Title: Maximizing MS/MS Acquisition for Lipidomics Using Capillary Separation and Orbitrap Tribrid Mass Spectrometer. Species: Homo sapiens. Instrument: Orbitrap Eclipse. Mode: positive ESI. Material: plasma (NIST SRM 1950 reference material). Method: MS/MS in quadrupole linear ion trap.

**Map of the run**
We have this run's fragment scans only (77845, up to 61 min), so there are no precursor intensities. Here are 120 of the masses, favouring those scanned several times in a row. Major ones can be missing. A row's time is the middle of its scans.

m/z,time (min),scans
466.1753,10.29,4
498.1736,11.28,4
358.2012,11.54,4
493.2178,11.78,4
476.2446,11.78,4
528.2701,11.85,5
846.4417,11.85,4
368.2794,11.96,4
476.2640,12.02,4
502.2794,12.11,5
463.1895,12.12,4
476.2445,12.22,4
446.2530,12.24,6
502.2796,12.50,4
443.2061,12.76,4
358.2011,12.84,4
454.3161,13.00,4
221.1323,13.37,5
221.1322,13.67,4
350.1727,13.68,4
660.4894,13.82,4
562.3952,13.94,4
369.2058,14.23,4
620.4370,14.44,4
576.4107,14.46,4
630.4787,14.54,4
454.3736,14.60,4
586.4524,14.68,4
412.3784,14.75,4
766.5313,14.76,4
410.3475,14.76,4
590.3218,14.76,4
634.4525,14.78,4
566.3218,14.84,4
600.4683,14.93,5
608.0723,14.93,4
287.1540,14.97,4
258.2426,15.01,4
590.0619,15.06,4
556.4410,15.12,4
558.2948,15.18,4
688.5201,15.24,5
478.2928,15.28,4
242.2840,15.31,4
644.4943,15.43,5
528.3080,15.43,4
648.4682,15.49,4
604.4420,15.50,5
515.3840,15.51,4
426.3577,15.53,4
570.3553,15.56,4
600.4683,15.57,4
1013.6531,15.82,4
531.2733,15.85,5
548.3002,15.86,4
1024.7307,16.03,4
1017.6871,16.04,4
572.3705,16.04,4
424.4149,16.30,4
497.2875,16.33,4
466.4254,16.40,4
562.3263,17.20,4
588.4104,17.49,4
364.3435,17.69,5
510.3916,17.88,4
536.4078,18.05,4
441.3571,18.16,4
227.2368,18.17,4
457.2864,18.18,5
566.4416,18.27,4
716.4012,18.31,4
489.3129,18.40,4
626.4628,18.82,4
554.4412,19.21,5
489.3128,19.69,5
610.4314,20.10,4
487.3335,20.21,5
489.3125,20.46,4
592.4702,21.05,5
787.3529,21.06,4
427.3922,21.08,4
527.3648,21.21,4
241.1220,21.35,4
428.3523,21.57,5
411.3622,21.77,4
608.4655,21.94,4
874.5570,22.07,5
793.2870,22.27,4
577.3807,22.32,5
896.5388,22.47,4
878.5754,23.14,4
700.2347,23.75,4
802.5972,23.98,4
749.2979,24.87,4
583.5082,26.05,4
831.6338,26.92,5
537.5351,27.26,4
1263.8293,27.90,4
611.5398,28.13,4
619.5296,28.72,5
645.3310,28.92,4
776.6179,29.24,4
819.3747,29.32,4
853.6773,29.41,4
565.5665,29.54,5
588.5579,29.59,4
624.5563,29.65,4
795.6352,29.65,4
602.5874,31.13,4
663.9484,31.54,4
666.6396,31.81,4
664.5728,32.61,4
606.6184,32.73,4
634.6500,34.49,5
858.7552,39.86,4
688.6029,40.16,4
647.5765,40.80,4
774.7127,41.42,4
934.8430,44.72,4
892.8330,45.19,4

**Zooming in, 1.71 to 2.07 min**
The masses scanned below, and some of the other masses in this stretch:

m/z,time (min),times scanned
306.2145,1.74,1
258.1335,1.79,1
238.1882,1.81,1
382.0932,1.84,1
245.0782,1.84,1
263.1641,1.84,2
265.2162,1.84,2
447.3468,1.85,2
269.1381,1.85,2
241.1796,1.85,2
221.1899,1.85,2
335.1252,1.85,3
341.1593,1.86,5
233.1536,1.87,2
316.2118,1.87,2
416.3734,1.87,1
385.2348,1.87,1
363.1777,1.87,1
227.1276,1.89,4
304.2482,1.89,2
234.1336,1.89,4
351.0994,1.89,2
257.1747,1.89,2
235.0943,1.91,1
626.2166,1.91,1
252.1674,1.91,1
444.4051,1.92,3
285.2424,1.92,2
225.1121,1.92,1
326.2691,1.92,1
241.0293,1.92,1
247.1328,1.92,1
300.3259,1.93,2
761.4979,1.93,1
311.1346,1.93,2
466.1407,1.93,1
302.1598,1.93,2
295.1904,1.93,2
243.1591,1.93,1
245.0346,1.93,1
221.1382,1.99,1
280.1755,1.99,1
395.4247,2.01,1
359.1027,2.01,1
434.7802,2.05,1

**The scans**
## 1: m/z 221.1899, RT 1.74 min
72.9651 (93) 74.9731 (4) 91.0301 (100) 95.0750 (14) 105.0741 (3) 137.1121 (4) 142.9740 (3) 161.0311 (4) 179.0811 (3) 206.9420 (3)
Likely siloxane background ion. This scan alone may not settle the call. Confidence 0.93.

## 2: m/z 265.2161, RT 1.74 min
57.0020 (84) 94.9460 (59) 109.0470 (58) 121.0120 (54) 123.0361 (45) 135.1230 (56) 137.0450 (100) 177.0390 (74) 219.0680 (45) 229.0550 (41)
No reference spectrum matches. No confident formula.

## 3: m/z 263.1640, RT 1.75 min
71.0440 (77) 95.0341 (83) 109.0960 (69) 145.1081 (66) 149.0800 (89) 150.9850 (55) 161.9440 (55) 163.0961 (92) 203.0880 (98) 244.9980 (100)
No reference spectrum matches. No confident formula.

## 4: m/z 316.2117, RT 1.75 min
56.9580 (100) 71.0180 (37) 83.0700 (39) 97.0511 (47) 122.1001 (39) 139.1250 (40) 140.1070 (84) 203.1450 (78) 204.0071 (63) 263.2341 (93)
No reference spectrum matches. No confident formula.

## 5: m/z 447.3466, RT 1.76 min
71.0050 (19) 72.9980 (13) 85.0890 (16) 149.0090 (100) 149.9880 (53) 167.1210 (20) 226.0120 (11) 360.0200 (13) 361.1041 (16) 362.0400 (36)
Ion formula probably C28H47O4+. This scan alone may not settle the call. Much of the strong signal is not assigned to this ion.

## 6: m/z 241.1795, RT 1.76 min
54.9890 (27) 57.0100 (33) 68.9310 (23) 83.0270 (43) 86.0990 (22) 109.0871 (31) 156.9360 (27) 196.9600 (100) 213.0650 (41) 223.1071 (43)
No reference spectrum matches. No confident formula.

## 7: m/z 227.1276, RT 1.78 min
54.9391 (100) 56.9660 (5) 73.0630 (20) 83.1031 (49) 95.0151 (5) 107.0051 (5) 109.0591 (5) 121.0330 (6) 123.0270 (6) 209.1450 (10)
Ion formula C12H19O4+; adduct and structure open. This scan alone may not settle the call. Much of the strong signal is not assigned to this ion.

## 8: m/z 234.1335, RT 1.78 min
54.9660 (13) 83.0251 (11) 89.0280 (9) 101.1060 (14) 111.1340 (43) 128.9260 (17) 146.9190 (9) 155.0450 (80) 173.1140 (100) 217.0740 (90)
Ion formula probably C10H20NO5+. This scan alone may not settle the call. Much of the strong signal is not assigned to this ion.

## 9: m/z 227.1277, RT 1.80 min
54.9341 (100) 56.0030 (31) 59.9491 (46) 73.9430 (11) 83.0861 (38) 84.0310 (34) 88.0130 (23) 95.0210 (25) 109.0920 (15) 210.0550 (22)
Ion formula probably C12H19O4+. Much of the strong signal is not assigned to this ion.

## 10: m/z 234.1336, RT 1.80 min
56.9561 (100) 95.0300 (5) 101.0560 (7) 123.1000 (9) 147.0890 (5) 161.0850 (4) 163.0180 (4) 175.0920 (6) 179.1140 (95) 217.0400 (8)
Ion formula probably C10H20NO5+. Much of the strong signal is not assigned to this ion.

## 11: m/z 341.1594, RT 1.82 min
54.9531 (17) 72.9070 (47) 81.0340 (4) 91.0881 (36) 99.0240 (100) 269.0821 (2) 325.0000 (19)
Ion formula probably C17H25O7+. This ion alone may not settle the call. Much of the strong signal is not assigned to this ion.

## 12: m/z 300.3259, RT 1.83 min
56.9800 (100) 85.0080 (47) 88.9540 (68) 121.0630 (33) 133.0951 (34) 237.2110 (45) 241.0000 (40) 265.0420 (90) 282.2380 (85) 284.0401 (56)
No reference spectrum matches. No confident formula.

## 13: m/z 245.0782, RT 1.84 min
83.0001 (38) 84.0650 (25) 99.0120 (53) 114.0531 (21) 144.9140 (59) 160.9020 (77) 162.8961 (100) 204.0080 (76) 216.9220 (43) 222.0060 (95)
Ion formula probably C12H14NaO4+. Much of the strong signal is not assigned to this ion.

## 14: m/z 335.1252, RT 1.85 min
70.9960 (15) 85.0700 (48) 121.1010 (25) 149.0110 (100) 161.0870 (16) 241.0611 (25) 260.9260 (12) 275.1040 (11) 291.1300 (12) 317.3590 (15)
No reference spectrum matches. No confident formula. Mass differences fit C2H4O2 to 275.1040.

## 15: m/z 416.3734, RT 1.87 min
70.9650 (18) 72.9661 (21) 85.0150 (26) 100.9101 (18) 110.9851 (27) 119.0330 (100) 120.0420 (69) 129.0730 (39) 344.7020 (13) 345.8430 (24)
Ion formula probably C24H50NO4+. Confidence 0.85. Likely class: Fatty Acyls.
Peak assignments: m/z 119.0330 C4H7O4+

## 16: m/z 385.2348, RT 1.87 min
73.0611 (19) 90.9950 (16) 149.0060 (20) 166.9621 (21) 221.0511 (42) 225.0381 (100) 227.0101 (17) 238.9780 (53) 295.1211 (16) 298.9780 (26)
Ion formula C22H34NaO4+; adduct and structure open. This ion alone may not settle the call. Much of the strong signal is not assigned to this ion.

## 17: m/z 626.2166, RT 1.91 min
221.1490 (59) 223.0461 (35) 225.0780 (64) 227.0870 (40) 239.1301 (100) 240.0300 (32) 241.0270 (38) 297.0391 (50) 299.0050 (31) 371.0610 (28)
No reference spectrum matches. Ranked ion formulas (unconfirmed): C31H36N3O9S+, score 0.15.

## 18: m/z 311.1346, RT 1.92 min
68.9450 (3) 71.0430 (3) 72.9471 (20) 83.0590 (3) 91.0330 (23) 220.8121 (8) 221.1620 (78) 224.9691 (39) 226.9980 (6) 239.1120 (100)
Likely siloxane background ion. This scan alone may not settle the call. Confidence 0.93.

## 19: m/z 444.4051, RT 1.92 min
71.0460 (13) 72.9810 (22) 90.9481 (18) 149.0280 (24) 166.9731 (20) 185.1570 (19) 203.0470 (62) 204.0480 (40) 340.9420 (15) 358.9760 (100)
Ion formula probably C26H54NO4+. Much of the strong signal is not assigned to this ion.

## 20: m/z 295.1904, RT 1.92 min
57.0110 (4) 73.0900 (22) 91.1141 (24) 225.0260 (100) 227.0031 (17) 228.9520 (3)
Likely siloxane background ion. This scan alone may not settle the call. Confidence 0.93.

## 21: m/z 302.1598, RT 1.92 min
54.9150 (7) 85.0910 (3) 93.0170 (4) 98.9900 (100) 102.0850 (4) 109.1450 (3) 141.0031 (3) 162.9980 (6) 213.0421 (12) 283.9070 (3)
Ion formula C14H24NO6+; adduct and structure open. This scan alone may not settle the call. Much of the strong signal is not assigned to this ion.

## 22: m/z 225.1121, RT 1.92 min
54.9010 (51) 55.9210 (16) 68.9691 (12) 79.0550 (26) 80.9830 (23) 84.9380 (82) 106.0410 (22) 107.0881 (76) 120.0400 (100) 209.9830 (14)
Ion formula C12H17O4+; adduct and structure open. This scan alone may not settle the call. Much of the strong signal is not assigned to this ion.

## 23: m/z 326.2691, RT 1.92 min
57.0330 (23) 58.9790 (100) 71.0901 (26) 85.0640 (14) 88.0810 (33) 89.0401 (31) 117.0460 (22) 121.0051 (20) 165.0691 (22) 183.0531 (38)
Ion formula probably C19H36NO3+. Much of the strong signal is not assigned to this ion.

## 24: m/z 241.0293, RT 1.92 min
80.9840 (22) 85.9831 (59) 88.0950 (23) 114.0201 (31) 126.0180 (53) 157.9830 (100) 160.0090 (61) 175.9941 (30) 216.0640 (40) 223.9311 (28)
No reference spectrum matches. No confident formula.

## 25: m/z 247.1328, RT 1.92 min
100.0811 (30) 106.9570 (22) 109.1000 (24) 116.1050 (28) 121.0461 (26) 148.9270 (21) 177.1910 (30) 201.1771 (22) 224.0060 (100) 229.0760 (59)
Ion formula probably C15H19O3+. Much of the strong signal is not assigned to this ion.

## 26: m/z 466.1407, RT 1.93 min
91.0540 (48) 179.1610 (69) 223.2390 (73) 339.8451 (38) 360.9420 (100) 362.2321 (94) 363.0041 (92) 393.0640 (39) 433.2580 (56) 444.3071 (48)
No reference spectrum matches. No confident formula.

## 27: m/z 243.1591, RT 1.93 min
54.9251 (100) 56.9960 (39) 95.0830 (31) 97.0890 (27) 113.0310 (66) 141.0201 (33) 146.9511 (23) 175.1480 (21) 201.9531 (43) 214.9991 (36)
Ion formula probably C13H23O4+. This ion alone may not settle the call. Much of the strong signal is not assigned to this ion.

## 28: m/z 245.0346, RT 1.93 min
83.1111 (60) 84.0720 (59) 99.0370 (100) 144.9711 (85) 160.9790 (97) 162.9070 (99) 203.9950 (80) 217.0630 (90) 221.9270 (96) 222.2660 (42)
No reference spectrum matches. No confident formula.

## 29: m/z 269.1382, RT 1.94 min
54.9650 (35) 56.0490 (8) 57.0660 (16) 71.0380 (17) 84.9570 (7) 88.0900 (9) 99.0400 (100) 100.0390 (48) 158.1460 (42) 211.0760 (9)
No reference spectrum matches. No confident formula.

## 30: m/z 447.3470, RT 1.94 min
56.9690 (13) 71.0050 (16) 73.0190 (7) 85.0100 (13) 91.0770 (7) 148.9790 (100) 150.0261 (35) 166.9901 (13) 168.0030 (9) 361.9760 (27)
Ion formula probably C28H47O4+. This scan alone may not settle the call. Much of the strong signal is not assigned to this ion.

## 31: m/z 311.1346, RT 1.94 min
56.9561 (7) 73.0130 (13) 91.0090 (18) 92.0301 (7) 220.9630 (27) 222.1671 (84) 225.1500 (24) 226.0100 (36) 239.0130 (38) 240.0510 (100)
Likely siloxane background ion. This scan alone may not settle the call. Confidence 0.93.

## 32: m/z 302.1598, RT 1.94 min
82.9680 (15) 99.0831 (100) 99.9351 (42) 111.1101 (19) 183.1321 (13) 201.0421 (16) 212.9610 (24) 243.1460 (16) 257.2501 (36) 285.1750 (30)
Ion formula C14H24NO6+; adduct and structure open. This scan alone may not settle the call. Much of the strong signal is not assigned to this ion.

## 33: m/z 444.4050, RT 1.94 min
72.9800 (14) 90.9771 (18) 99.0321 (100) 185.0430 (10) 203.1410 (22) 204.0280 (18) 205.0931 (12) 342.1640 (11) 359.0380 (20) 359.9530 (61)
Ion formula probably C26H54NO4+. Much of the strong signal is not assigned to this ion.

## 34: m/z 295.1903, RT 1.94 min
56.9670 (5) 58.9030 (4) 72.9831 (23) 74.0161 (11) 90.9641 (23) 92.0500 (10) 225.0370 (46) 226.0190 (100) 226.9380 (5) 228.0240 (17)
Likely siloxane background ion. This scan alone may not settle the call. Confidence 0.93.

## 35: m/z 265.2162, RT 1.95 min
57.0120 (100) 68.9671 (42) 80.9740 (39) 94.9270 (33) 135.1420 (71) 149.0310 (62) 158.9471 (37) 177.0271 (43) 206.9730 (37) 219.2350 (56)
Ion formula probably C17H29O2+. Much of the strong signal is not assigned to this ion.

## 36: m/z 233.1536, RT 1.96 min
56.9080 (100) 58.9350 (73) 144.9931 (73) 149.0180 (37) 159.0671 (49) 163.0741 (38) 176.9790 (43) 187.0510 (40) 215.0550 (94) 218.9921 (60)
Ion formula probably C15H21O2+. Much of the strong signal is not assigned to this ion.

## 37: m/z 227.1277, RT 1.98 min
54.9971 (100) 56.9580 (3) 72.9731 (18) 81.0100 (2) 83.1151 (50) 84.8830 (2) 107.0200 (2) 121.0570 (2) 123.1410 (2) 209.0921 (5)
Ion formula C12H19O4+; adduct and structure open. This scan alone may not settle the call. Much of the strong signal is not assigned to this ion.

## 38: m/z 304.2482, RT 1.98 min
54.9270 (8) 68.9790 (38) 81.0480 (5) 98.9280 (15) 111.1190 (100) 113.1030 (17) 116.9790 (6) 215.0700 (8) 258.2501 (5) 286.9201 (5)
Ion formula probably C16H34NO4+. This ion alone may not settle the call. Much of the strong signal is not assigned to this ion.

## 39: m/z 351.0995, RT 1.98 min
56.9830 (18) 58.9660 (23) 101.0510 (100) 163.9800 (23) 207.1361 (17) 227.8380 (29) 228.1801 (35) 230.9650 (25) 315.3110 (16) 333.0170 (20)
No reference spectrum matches. No confident formula.

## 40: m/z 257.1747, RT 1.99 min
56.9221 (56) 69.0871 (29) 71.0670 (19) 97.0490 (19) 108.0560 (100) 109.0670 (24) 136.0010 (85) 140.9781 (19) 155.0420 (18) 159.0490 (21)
Ion formula probably C14H25O4+. Much of the strong signal is not assigned to this ion.

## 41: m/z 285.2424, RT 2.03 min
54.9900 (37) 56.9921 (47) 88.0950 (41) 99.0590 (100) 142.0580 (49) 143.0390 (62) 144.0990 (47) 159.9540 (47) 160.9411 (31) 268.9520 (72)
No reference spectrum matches. No confident formula.

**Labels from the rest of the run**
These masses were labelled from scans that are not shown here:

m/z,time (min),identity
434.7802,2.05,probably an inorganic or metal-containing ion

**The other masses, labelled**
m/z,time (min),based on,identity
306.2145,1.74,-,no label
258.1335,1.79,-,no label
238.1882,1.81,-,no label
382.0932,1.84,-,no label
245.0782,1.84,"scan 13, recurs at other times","tentatively C12H14NaO4+ (the spectrum may be mixed) (perhaps background, or a peak's tail)"
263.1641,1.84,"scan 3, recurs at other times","no label (perhaps background, or a peak's tail)"
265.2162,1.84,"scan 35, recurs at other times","tentatively C17H29O2+ (the spectrum may be mixed) (perhaps background, or a peak's tail)"
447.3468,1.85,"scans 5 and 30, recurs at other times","tentatively C28H47O4+ (the spectrum may be mixed) (perhaps background, or a peak's tail)"
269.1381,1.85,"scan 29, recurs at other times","no label (perhaps background, or a peak's tail)"
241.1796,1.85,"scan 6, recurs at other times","no label (perhaps background, or a peak's tail)"
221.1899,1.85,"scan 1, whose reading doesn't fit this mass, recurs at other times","no label (perhaps background, or a peak's tail)"
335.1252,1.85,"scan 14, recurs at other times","no label (perhaps background, or a peak's tail)"
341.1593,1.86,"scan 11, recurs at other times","tentatively C17H25O7+ (the spectrum may be mixed) (perhaps background, or a peak's tail)"
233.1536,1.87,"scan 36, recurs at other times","tentatively C15H21O2+ (the spectrum may be mixed) (perhaps background, or a peak's tail)"
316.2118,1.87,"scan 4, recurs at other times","no label (perhaps background, or a peak's tail)"
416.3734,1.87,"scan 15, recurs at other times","tentatively C24H50NO4+ (perhaps background, or a peak's tail)"
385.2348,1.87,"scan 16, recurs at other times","probably C22H34NaO4+ (the spectrum may be mixed) (perhaps background, or a peak's tail)"
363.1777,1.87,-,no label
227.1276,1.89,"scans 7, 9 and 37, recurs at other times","probably C12H19O4+ (the spectrum may be mixed) (perhaps background, or a peak's tail)"
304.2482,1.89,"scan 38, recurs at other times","tentatively C16H34NO4+ (the spectrum may be mixed) (perhaps background, or a peak's tail)"
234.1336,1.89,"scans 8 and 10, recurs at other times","tentatively C10H20NO5+ (the spectrum may be mixed) (perhaps background, or a peak's tail)"
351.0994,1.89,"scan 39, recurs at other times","no label (perhaps background, or a peak's tail)"
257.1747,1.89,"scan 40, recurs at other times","tentatively C14H25O4+ (the spectrum may be mixed) (perhaps background, or a peak's tail)"
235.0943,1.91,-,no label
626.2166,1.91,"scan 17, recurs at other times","no label (perhaps background, or a peak's tail)"
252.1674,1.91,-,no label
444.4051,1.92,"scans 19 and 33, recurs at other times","tentatively C26H54NO4+ (the spectrum may be mixed) (perhaps background, or a peak's tail)"
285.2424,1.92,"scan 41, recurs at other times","no label (perhaps background, or a peak's tail)"
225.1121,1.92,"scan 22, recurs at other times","probably C12H17O4+ (the spectrum may be mixed) (perhaps background, or a peak's tail)"
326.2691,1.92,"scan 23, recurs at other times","tentatively C19H36NO3+ (the spectrum may be mixed) (perhaps background, or a peak's tail)"
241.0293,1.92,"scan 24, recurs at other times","no label (perhaps background, or a peak's tail)"
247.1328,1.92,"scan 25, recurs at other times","tentatively C15H19O3+ (the spectrum may be mixed) (perhaps background, or a peak's tail)"
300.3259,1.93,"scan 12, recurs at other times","no label (perhaps background, or a peak's tail)"
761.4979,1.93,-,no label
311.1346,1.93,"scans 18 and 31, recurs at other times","probably a siloxane background ion (perhaps background, or a peak's tail)"
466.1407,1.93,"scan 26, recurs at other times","no label (perhaps background, or a peak's tail)"
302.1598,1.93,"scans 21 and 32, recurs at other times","probably C14H24NO6+ (the spectrum may be mixed) (perhaps background, or a peak's tail)"
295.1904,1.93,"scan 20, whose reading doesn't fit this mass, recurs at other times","no label (perhaps background, or a peak's tail)"
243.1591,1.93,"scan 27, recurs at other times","tentatively C13H23O4+ (the spectrum may be mixed) (perhaps background, or a peak's tail)"
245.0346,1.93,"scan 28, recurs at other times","no label (perhaps background, or a peak's tail)"
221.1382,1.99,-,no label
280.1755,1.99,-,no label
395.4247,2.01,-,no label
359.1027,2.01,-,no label